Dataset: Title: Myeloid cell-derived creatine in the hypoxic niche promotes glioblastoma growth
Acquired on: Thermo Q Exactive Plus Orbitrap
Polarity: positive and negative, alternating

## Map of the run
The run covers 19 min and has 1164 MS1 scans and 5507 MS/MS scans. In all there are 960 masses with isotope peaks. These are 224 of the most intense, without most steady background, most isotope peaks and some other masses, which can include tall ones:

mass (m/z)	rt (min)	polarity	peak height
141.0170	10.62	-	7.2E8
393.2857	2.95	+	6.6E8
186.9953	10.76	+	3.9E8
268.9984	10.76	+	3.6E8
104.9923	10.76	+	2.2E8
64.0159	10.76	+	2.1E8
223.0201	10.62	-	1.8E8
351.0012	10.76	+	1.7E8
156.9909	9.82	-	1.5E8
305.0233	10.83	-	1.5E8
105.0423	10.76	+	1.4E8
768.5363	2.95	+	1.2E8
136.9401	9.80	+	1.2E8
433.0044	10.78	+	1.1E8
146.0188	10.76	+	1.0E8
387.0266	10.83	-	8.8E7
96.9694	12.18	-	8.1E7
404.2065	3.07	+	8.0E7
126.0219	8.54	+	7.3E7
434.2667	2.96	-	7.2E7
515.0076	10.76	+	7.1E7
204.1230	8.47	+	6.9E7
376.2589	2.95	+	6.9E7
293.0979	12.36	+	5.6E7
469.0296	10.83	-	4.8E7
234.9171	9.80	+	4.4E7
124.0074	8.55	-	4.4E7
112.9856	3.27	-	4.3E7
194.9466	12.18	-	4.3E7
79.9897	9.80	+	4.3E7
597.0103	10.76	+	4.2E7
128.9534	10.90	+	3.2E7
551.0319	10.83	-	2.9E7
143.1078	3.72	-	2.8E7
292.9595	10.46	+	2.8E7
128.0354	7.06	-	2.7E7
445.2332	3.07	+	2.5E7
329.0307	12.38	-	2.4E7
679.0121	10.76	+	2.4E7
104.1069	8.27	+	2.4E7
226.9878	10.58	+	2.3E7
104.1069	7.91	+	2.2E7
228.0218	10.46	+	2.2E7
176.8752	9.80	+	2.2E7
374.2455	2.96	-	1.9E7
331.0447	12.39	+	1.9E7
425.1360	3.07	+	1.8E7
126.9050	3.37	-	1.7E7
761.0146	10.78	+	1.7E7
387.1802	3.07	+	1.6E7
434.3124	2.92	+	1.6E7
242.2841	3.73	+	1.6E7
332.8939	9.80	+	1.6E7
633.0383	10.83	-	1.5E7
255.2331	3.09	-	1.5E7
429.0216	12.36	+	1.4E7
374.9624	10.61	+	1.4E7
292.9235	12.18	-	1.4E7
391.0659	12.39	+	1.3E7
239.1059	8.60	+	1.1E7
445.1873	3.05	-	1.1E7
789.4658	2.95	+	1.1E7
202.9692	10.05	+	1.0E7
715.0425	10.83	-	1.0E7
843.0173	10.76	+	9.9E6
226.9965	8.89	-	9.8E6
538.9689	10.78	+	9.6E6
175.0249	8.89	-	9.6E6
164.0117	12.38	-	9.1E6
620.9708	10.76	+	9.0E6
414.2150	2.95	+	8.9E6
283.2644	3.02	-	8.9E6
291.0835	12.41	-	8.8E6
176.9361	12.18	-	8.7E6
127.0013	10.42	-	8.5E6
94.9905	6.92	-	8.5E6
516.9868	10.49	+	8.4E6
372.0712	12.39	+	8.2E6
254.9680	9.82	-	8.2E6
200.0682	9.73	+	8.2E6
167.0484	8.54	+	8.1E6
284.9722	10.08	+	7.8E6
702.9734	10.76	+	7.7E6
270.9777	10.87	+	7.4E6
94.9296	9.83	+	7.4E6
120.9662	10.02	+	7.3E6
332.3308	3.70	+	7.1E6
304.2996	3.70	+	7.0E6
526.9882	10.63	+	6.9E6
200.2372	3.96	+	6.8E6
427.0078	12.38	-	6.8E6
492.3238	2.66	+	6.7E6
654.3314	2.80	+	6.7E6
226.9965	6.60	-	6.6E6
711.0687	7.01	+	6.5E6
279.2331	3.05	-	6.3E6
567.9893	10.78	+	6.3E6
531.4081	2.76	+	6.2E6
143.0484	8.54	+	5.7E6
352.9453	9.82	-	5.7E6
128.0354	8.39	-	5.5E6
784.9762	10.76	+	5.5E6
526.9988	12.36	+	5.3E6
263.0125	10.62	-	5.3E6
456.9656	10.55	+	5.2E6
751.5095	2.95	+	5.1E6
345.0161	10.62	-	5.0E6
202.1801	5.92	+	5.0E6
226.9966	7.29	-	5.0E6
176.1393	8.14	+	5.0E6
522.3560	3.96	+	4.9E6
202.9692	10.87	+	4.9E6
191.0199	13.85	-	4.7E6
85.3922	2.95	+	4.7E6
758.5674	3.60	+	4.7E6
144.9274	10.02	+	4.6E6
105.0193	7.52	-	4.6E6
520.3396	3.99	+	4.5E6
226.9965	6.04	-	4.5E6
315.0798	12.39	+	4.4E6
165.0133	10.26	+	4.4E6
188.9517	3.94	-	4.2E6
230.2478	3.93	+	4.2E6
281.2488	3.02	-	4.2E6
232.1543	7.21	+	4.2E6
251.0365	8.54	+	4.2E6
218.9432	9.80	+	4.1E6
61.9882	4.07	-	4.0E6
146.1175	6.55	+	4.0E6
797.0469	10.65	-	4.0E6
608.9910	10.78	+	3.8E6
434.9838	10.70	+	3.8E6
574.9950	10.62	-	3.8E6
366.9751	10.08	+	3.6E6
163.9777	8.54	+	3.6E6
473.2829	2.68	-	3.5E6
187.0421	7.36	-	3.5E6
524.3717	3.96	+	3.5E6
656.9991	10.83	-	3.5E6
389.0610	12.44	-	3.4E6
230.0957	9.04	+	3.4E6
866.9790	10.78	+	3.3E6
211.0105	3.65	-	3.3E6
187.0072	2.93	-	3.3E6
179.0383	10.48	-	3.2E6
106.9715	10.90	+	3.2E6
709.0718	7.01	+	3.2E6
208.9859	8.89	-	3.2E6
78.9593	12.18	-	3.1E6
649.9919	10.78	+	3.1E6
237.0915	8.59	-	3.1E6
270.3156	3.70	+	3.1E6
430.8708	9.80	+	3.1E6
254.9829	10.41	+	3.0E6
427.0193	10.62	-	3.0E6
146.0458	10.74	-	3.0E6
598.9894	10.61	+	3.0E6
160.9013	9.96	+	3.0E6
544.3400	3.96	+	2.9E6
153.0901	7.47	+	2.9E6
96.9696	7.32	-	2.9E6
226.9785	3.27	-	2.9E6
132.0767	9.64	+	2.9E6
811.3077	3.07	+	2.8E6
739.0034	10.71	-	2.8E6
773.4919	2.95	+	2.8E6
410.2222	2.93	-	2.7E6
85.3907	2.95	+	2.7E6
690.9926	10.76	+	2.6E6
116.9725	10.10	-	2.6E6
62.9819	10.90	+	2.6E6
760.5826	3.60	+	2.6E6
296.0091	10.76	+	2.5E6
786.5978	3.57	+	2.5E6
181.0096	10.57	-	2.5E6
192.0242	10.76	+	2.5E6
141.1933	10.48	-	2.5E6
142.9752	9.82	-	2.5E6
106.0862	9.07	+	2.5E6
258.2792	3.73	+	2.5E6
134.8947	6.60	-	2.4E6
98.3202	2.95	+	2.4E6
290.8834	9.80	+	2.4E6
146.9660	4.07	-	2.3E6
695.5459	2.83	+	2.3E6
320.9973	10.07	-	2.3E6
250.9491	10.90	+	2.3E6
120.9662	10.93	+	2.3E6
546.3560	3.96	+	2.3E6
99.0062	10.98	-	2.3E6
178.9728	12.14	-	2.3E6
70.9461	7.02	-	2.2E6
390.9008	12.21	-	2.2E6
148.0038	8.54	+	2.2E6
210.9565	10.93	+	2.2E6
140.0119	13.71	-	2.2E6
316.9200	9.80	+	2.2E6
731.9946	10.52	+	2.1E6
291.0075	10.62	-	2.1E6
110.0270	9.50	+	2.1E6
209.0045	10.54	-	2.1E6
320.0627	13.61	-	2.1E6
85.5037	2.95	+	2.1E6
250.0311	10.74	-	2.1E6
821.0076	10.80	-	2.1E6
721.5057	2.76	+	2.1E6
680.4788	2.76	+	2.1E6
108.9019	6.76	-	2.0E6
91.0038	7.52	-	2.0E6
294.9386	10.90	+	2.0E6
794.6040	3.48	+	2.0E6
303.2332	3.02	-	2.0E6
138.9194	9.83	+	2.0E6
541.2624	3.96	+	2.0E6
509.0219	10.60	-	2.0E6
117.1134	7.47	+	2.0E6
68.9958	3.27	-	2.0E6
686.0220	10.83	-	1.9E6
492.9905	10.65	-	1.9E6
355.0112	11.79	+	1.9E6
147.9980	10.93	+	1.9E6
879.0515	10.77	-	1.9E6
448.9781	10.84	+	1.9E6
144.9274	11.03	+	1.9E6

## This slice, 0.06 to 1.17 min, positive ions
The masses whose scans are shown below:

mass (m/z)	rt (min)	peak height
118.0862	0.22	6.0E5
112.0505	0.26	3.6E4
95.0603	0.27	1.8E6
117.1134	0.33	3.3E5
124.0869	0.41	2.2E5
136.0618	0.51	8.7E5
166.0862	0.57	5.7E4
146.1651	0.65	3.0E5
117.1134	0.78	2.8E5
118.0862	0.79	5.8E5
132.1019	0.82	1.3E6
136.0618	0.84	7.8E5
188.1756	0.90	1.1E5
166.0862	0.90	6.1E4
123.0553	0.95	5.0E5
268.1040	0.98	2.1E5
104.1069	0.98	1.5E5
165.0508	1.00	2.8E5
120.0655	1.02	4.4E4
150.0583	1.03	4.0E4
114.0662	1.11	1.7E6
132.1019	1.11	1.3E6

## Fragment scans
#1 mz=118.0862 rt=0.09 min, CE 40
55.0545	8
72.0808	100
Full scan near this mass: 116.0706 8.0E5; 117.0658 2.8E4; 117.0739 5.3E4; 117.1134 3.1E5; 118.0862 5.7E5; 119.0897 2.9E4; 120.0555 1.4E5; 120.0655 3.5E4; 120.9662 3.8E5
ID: Composition C5H12NO2+; not identified further. Estimated probability 1.00. Likely class: Carboxylic acids and derivatives.
Annotated peaks:
  55.0545 C4H7+ (loss of CH5NO2)
  72.0808 C4H10N+ (loss of CH2O2)

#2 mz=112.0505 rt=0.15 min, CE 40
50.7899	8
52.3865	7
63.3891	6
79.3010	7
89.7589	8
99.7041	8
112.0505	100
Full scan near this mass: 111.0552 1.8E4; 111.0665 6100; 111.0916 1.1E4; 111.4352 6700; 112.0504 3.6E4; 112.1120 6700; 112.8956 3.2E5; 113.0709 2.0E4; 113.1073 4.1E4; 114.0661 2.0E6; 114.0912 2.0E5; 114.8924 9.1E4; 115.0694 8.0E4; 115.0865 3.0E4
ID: Composition C4H6N3O+; not identified further. A better scan would help confirm this.

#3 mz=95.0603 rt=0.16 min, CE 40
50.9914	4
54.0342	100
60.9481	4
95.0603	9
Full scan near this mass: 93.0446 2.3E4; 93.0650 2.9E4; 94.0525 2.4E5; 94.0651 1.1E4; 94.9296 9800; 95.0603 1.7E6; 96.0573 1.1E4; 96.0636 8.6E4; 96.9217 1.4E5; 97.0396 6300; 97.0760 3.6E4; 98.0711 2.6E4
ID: Composition C5H7N2+; not identified further. Estimated probability 0.99.
Annotated peaks:
  54.0342 C3H4N+ (loss of C2H3N)
  95.0603 C5H7N2+ (precursor)

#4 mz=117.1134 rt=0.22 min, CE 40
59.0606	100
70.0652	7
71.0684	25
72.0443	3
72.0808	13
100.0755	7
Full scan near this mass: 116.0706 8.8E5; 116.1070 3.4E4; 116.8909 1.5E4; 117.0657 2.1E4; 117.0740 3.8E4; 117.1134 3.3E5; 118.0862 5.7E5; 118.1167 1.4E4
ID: Composition C4H13N4+; not identified further. Estimated probability 1.00. Likely class: Organonitrogen compounds.
Annotated peaks:
  59.0606 C2H7N2+ (loss of C2H6N2)

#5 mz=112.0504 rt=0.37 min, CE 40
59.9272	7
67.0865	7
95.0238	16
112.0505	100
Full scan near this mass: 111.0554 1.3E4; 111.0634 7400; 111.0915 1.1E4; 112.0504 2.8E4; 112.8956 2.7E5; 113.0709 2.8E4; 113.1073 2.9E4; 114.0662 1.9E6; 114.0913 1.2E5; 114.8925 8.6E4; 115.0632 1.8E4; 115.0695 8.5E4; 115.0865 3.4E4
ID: Ion C4H6N3O+, likely [M+H]+ of C4H5N3O; structure open. Estimated probability 0.91.
Annotated peaks:
  95.0238 C4H3N2O+ (loss of NH3)
  112.0505 C4H6N3O+ (precursor)
Chance of each structure for C4H5N3O [M+H]+:
  Cytosine, N=c1ccnc(O)[nH]1 0.30
  other 0.70

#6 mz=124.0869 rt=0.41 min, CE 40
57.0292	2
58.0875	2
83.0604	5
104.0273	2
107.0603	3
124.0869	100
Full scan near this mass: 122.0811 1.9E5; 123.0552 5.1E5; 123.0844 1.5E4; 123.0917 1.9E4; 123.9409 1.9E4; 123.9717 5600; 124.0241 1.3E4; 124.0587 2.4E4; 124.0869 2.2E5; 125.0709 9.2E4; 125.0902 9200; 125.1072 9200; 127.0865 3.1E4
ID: Composition C6H10N3+; not identified further. Estimated probability 1.00.
Annotated peaks:
  83.0604 C4H7N2+ (loss of C2H3N)
  107.0603 C6H7N2+ (loss of NH3)
  124.0869 C6H10N3+ (precursor)

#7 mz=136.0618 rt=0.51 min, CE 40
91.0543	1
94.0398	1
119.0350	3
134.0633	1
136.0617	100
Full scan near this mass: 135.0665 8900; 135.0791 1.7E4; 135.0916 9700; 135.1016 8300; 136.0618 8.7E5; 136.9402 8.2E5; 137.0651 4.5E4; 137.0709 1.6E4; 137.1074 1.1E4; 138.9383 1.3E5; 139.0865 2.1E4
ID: Composition C5H6N5+; not identified further. Estimated probability 1.00.
Annotated peaks:
  94.0398 C4H4N3+ (loss of CH2N2)
  119.0350 C5H3N4+ (loss of NH3)
  136.0617 C5H6N5+ (precursor)

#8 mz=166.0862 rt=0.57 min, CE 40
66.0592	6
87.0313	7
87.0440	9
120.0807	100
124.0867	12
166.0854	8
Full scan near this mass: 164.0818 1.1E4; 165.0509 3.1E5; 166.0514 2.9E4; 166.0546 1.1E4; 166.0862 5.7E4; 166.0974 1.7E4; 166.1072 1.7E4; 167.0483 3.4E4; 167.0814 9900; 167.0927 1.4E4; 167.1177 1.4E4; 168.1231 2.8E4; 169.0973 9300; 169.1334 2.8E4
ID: Ion C9H12NO2+, likely [M+H]+ of C9H11NO2; structure open. Estimated probability 0.93.
Annotated peaks:
  87.0440 C4H7O2+ (loss of C5H5N)
  120.0807 C8H10N+ (loss of CH2O2)
  166.0854 C9H12NO2+ (precursor)
Chance of each structure for C9H11NO2 [M+H]+:
  Phenylalanine, NC(Cc1ccccc1)C(=O)O 0.30
  other 0.70

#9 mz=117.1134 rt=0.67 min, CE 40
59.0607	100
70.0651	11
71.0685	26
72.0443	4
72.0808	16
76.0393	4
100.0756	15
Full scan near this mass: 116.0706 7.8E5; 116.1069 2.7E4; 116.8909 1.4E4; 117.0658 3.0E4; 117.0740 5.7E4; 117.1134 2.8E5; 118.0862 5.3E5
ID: Composition C4H13N4+; not identified further. Estimated probability 1.00. Likely class: Organonitrogen compounds.
Annotated peaks:
  59.0607 C2H7N2+ (loss of C2H6N2)

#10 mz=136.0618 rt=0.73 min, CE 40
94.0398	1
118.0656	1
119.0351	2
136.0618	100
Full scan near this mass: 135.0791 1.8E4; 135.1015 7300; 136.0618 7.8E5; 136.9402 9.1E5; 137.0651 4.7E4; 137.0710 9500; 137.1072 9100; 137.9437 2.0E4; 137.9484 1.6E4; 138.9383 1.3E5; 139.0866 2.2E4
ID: Composition C5H6N5+; not identified further. Estimated probability 1.00.
Annotated peaks:
  94.0398 C4H4N3+ (loss of CH2N2)
  119.0351 C5H3N4+ (loss of NH3)
  136.0618 C5H6N5+ (precursor)

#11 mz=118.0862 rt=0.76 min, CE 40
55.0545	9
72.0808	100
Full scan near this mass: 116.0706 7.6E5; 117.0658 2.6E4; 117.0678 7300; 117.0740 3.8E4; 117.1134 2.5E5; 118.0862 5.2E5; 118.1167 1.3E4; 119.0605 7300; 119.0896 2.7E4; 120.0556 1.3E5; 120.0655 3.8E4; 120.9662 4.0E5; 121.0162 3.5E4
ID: Composition C5H12NO2+; not identified further. Estimated probability 1.00. Likely class: Carboxylic acids and derivatives.
Annotated peaks:
  55.0545 C4H7+ (loss of CH5NO2)
  72.0808 C4H10N+ (loss of CH2O2)

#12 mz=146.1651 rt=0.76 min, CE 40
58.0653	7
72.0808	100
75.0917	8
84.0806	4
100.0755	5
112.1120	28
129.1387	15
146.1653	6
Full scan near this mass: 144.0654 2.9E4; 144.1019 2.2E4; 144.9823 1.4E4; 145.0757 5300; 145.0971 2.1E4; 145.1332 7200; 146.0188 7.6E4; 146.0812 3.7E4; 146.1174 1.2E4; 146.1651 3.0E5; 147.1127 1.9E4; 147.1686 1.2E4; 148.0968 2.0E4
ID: Level 2: spermidine | C7H19N3 | [M+H]+ | NCCCCNCCCN. (Organonitrogen compounds).
Annotated peaks:
  58.0653 C3H8N+ (loss of C4H12N2)
  72.0808 C4H10N+ (piece *CCCCN)
  75.0917 C3H11N2+ (loss of C4H9N)
  129.1387 C7H17N2+ (loss of NH3)
  146.1653 C7H20N3+ (precursor)

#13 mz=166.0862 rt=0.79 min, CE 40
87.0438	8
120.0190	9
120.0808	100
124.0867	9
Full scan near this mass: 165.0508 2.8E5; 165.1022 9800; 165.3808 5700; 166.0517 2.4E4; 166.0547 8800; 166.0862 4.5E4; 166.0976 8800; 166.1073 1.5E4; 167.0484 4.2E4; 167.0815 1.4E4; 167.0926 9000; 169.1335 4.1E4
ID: Ion C9H12NO2+, likely [M+H]+ of C9H11NO2; structure open. Estimated probability 0.96.
Annotated peaks:
  87.0438 C4H7O2+ (loss of C5H5N)
  120.0808 C8H10N+ (loss of CH2O2)
Chance of each structure for C9H11NO2 [M+H]+:
  Atrolactamide, CC(O)(C(N)=O)c1ccccc1 0.11
  Phenylalanine, NC(Cc1ccccc1)C(=O)O 0.03
  other 0.86

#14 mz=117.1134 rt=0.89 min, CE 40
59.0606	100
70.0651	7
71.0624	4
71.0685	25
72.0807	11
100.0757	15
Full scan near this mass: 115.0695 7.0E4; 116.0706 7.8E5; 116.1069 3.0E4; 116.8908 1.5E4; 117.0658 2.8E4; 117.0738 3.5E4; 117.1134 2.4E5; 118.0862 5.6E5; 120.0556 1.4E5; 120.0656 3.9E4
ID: Composition C4H13N4+; not identified further. Estimated probability 1.00. Likely class: Organonitrogen compounds.
Annotated peaks:
  59.0606 C2H7N2+ (loss of C2H6N2)

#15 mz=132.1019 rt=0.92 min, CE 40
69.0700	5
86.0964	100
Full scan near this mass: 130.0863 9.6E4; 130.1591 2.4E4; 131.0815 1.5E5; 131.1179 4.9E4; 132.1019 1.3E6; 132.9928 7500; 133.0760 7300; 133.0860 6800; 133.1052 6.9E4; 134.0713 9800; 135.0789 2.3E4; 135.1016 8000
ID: Tentatively Isoleucine, CCC(C)C(N)C(=O)O or a related isomer (C6H13NO2, [M+H]+). Estimated probability 0.53. Likely class: Carboxylic acids and derivatives.
Annotated peaks:
  69.0700 C5H9+ (loss of CH5NO2)
  86.0964 C5H12N+ (loss of CH2O2)

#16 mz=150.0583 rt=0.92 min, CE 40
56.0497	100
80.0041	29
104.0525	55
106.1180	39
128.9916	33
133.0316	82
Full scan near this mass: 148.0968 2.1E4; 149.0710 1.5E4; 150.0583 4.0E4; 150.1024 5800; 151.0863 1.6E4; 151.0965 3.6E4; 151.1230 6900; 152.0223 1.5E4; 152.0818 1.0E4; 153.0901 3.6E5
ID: Tentatively Methionine, CSCCC(N)C(=O)O (C5H11NO2S, [M+H]+). Estimated probability 0.53. Likely class: Carboxylic acids and derivatives.
Annotated peaks:
  56.0497 C3H6N+ (loss of C2H6O2S)
  104.0525 C4H10NS+ (loss of CH2O2)
  133.0316 C5H9O2S+ (loss of NH3)
Chance of each structure for C5H11NO2S [M+H]+:
  Methionine, CSCCC(N)C(=O)O 0.53
  other 0.47

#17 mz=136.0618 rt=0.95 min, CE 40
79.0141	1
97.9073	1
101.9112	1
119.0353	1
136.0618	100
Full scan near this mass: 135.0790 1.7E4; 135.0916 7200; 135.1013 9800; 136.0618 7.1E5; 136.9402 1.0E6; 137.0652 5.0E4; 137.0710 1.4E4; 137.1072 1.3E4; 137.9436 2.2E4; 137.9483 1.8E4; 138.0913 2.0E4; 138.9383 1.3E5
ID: Composition C5H6N5+; not identified further.

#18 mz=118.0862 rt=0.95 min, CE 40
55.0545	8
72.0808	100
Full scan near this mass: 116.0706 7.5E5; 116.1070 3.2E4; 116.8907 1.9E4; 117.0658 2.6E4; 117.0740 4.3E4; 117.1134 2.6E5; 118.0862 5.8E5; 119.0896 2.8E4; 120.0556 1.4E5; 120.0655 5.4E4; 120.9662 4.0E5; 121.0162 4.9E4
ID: Composition C5H12NO2+; not identified further. Estimated probability 1.00. Likely class: Carboxylic acids and derivatives.
Annotated peaks:
  55.0545 C4H7+ (loss of CH5NO2)
  72.0808 C4H10N+ (loss of CH2O2)

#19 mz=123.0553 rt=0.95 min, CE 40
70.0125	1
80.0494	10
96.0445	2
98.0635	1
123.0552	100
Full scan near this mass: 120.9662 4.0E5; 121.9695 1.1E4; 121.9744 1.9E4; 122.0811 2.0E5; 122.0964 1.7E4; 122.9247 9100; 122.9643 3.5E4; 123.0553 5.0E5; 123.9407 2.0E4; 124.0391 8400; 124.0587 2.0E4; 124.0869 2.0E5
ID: Ion C6H7N2O+, likely [M+H]+ of C6H6N2O; structure open. Estimated probability 0.92.
Annotated peaks:
  80.0494 C5H6N+ (loss of HNCO)
  96.0445 C5H6NO+ (loss of HCN)
  123.0552 C6H7N2O+ (precursor)
Chance of each structure for C6H6N2O [M+H]+:
  Nicotinamide, NC(=O)c1cccnc1 0.30
  Isonicotinamide, NC(=O)c1ccncc1 0.09
  other 0.61

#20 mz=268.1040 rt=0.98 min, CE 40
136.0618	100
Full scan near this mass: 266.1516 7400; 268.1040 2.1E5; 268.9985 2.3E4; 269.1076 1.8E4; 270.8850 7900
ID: Ion formula probably C10H14N5O4+. Estimated probability 0.84.
Annotated peaks:
  136.0618 C5H6N5+ (loss of C5H8O4)
Chance of each structure for C10H13N5O4 [M+H]+:
  2-(hydroxymethyl)-5-(2-imino-1H-purin-9-yl)oxolane-3,4-diol, N=c1nc2c(c[nH]1)ncn2C1OC(CO)C(O)C1O 0.17
  Adenosine, Nc1ncnc2c1ncn2C1OC(CO)C(O)C1O 0.07
  Nc1nncc2c1ncn2C1OC(CO)C(O)C1O 0.04
  2-(6-aminopurin-9-yl)oxane-3,4,5-triol, Nc1ncnc2c1ncn2C1OCC(O)C(O)C1O 0.04
  other 0.68

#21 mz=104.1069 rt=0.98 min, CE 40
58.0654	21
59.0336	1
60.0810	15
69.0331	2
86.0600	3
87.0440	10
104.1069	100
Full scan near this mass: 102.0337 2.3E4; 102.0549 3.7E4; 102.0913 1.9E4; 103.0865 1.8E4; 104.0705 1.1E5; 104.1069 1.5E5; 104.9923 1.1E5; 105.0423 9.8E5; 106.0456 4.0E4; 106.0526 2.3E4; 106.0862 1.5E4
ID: Tentatively Choline, C[N+](C)(C)CCO (C5H14NO, [M]+). Estimated probability 0.59.
Annotated peaks:
  58.0654 C3H8N+ (loss of C2H6O)
  60.0810 C3H10N+ (loss of C2H4O)
  104.1069 C5H14NO+ (precursor)
Chance of each structure for C5H14NO [M]+:
  Choline, C[N+](C)(C)CCO 0.59
  other 0.41

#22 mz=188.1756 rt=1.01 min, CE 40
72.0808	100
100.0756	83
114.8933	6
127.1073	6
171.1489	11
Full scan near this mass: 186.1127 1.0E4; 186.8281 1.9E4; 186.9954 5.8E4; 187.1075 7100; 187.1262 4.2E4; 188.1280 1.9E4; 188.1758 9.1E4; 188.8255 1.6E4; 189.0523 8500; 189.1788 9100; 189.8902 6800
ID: Likely N1-Acetylspermidine, CC(=O)NCCCNCCCCN or a close isomer (C9H21N3O, [M+H]+). Estimated probability 0.71. Likely class: Carboximidic acids and derivatives.
Annotated peaks:
  72.0808 C4H10N+ (loss of C5H12N2O)
  100.0756 C5H10NO+ (loss of C4H12N2)
  171.1489 C9H19N2O+ (loss of NH3)
Chance of each structure for C9H21N3O [M+H]+:
  N1-Acetylspermidine, CC(=O)NCCCNCCCCN 0.35
  other 0.65

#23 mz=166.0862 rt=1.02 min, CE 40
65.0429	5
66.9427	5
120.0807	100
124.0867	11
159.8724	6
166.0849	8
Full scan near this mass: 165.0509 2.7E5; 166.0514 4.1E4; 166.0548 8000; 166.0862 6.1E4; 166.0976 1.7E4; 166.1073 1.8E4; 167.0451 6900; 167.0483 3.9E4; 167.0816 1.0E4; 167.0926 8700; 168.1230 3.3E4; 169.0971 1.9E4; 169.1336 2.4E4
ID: Ion C9H12NO2+, likely [M+H]+ of C9H11NO2; structure open. Estimated probability 0.95.
Annotated peaks:
  120.0807 C8H10N+ (loss of CH2O2)
  166.0849 C9H12NO2+ (precursor)
Chance of each structure for C9H11NO2 [M+H]+:
  Phenylalanine, NC(Cc1ccccc1)C(=O)O 0.30
  other 0.70

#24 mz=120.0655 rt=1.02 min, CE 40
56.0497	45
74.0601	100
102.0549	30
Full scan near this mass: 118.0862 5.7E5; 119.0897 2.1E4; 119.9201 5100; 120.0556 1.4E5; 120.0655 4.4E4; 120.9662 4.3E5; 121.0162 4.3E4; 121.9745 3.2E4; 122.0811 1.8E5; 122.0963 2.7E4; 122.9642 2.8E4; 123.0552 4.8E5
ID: Ion C4H10NO3+, likely [M+H]+ of C4H9NO3; structure open. Estimated probability 1.00.
Annotated peaks:
  56.0497 C3H6N+ (loss of CH2O2 + H2O)
  74.0601 C3H8NO+ (loss of CH2O2)
  102.0549 C4H8NO2+ (loss of H2O)
Chance of each structure for C4H9NO3 [M+H]+:
  threonine, CC(O)C(N)C(=O)O 0.16
  other 0.84

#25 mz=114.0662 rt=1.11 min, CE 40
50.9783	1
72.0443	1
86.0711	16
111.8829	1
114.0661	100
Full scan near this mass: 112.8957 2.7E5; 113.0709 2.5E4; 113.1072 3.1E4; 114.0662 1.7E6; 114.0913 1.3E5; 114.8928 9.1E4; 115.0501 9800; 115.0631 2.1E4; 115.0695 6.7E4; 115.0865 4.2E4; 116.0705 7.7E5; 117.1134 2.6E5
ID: Ion C4H8N3O+, likely [M+H]+ of C4H7N3O; structure open. Estimated probability 0.89.
Annotated peaks:
  72.0443 C3H6NO+ (loss of CH2N2)
  86.0711 C3H8N3+ (loss of CO)
  114.0661 C4H8N3O+ (precursor)
Chance of each structure for C4H7N3O [M+H]+:
  Creatinine, Cn1cc(O)nc1N 0.14
  other 0.86

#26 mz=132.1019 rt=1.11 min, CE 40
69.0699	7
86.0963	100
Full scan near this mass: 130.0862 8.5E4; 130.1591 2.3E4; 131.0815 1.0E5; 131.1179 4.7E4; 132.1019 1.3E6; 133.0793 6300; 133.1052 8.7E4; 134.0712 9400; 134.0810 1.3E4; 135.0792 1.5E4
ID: Tentatively Isoleucine, CCC(C)C(N)C(=O)O or a related isomer (C6H13NO2, [M+H]+). Estimated probability 0.53. Likely class: Carboxylic acids and derivatives.
Annotated peaks:
  69.0699 C5H9+ (loss of CH5NO2)
  86.0963 C5H12N+ (loss of CH2O2)

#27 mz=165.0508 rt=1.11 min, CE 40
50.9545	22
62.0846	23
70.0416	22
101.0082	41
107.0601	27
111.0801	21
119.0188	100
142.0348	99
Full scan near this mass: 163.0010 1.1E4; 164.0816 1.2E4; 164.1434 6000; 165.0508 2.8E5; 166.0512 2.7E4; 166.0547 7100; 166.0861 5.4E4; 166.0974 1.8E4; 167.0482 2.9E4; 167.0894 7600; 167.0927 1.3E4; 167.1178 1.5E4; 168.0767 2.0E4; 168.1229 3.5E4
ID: Likely magnesium adduct ion: MgC6H9N2O2+. Estimated probability 0.65.

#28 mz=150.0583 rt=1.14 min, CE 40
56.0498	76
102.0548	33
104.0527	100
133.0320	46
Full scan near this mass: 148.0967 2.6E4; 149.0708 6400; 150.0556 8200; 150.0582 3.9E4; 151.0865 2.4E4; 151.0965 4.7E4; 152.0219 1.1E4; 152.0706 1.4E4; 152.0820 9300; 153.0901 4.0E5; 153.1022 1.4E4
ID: Likely Methionine, CSCCC(N)C(=O)O (C5H11NO2S, [M+H]+). Estimated probability 0.90. Likely class: Carboxylic acids and derivatives.
Annotated peaks:
  56.0498 C3H6N+ (loss of C2H6O2S)
  102.0548 C4H8NO2+ (loss of CH4S)
  104.0527 C4H10NS+ (loss of CH2O2)
  133.0320 C5H9O2S+ (loss of NH3)
Chance of each structure for C5H11NO2S [M+H]+:
  Methionine, CSCCC(N)C(=O)O 0.90
  other 0.10

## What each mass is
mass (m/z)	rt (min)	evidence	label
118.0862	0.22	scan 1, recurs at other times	C5H12NO2+ (perhaps background, or a peak's tail)
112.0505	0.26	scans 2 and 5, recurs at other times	probably C4H5N3O [M+H]+ (perhaps background, or a peak's tail)
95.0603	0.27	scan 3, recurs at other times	C5H7N2+ (perhaps background, or a peak's tail)
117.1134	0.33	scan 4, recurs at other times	C4H13N4+ (perhaps background, or a peak's tail)
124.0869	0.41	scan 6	C6H10N3+
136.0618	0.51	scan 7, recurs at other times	C5H6N5+ (perhaps background, or a peak's tail)
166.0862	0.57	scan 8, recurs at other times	probably C9H11NO2 [M+H]+ (perhaps background, or a peak's tail)
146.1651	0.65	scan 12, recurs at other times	putatively spermidine, C7H19N3 [M+H]+ (perhaps background, or a peak's tail)
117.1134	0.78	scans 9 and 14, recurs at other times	C4H13N4+ (perhaps background, or a peak's tail)
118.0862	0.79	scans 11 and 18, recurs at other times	C5H12NO2+ (perhaps background, or a peak's tail)
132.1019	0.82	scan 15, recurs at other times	tentatively Isoleucine or an isomer, C6H13NO2 [M+H]+ (perhaps background, or a peak's tail)
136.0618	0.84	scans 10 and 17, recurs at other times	C5H6N5+ (perhaps background, or a peak's tail)
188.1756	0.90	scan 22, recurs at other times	likely N1-Acetylspermidine or an isomer, C9H21N3O [M+H]+ (perhaps background, or a peak's tail)
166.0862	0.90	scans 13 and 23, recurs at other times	probably C9H11NO2 [M+H]+ (perhaps background, or a peak's tail)
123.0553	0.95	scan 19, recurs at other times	probably C6H6N2O [M+H]+ (perhaps background, or a peak's tail)
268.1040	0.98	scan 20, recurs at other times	tentatively C10H14N5O4+ (perhaps background, or a peak's tail)
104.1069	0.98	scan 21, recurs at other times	tentatively Choline, C5H14NO [M]+ (perhaps background, or a peak's tail)
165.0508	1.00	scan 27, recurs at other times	probably a magnesium adduct ion (perhaps background, or a peak's tail)
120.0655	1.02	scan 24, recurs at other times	probably C4H9NO3 [M+H]+ (perhaps background, or a peak's tail)
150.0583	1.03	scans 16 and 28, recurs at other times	likely Methionine, C5H11NO2S [M+H]+ (perhaps background, or a peak's tail)
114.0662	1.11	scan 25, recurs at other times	probably C4H7N3O [M+H]+ (perhaps background, or a peak's tail)
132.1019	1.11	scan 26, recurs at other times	tentatively Isoleucine or an isomer, C6H13NO2 [M+H]+ (perhaps background, or a peak's tail)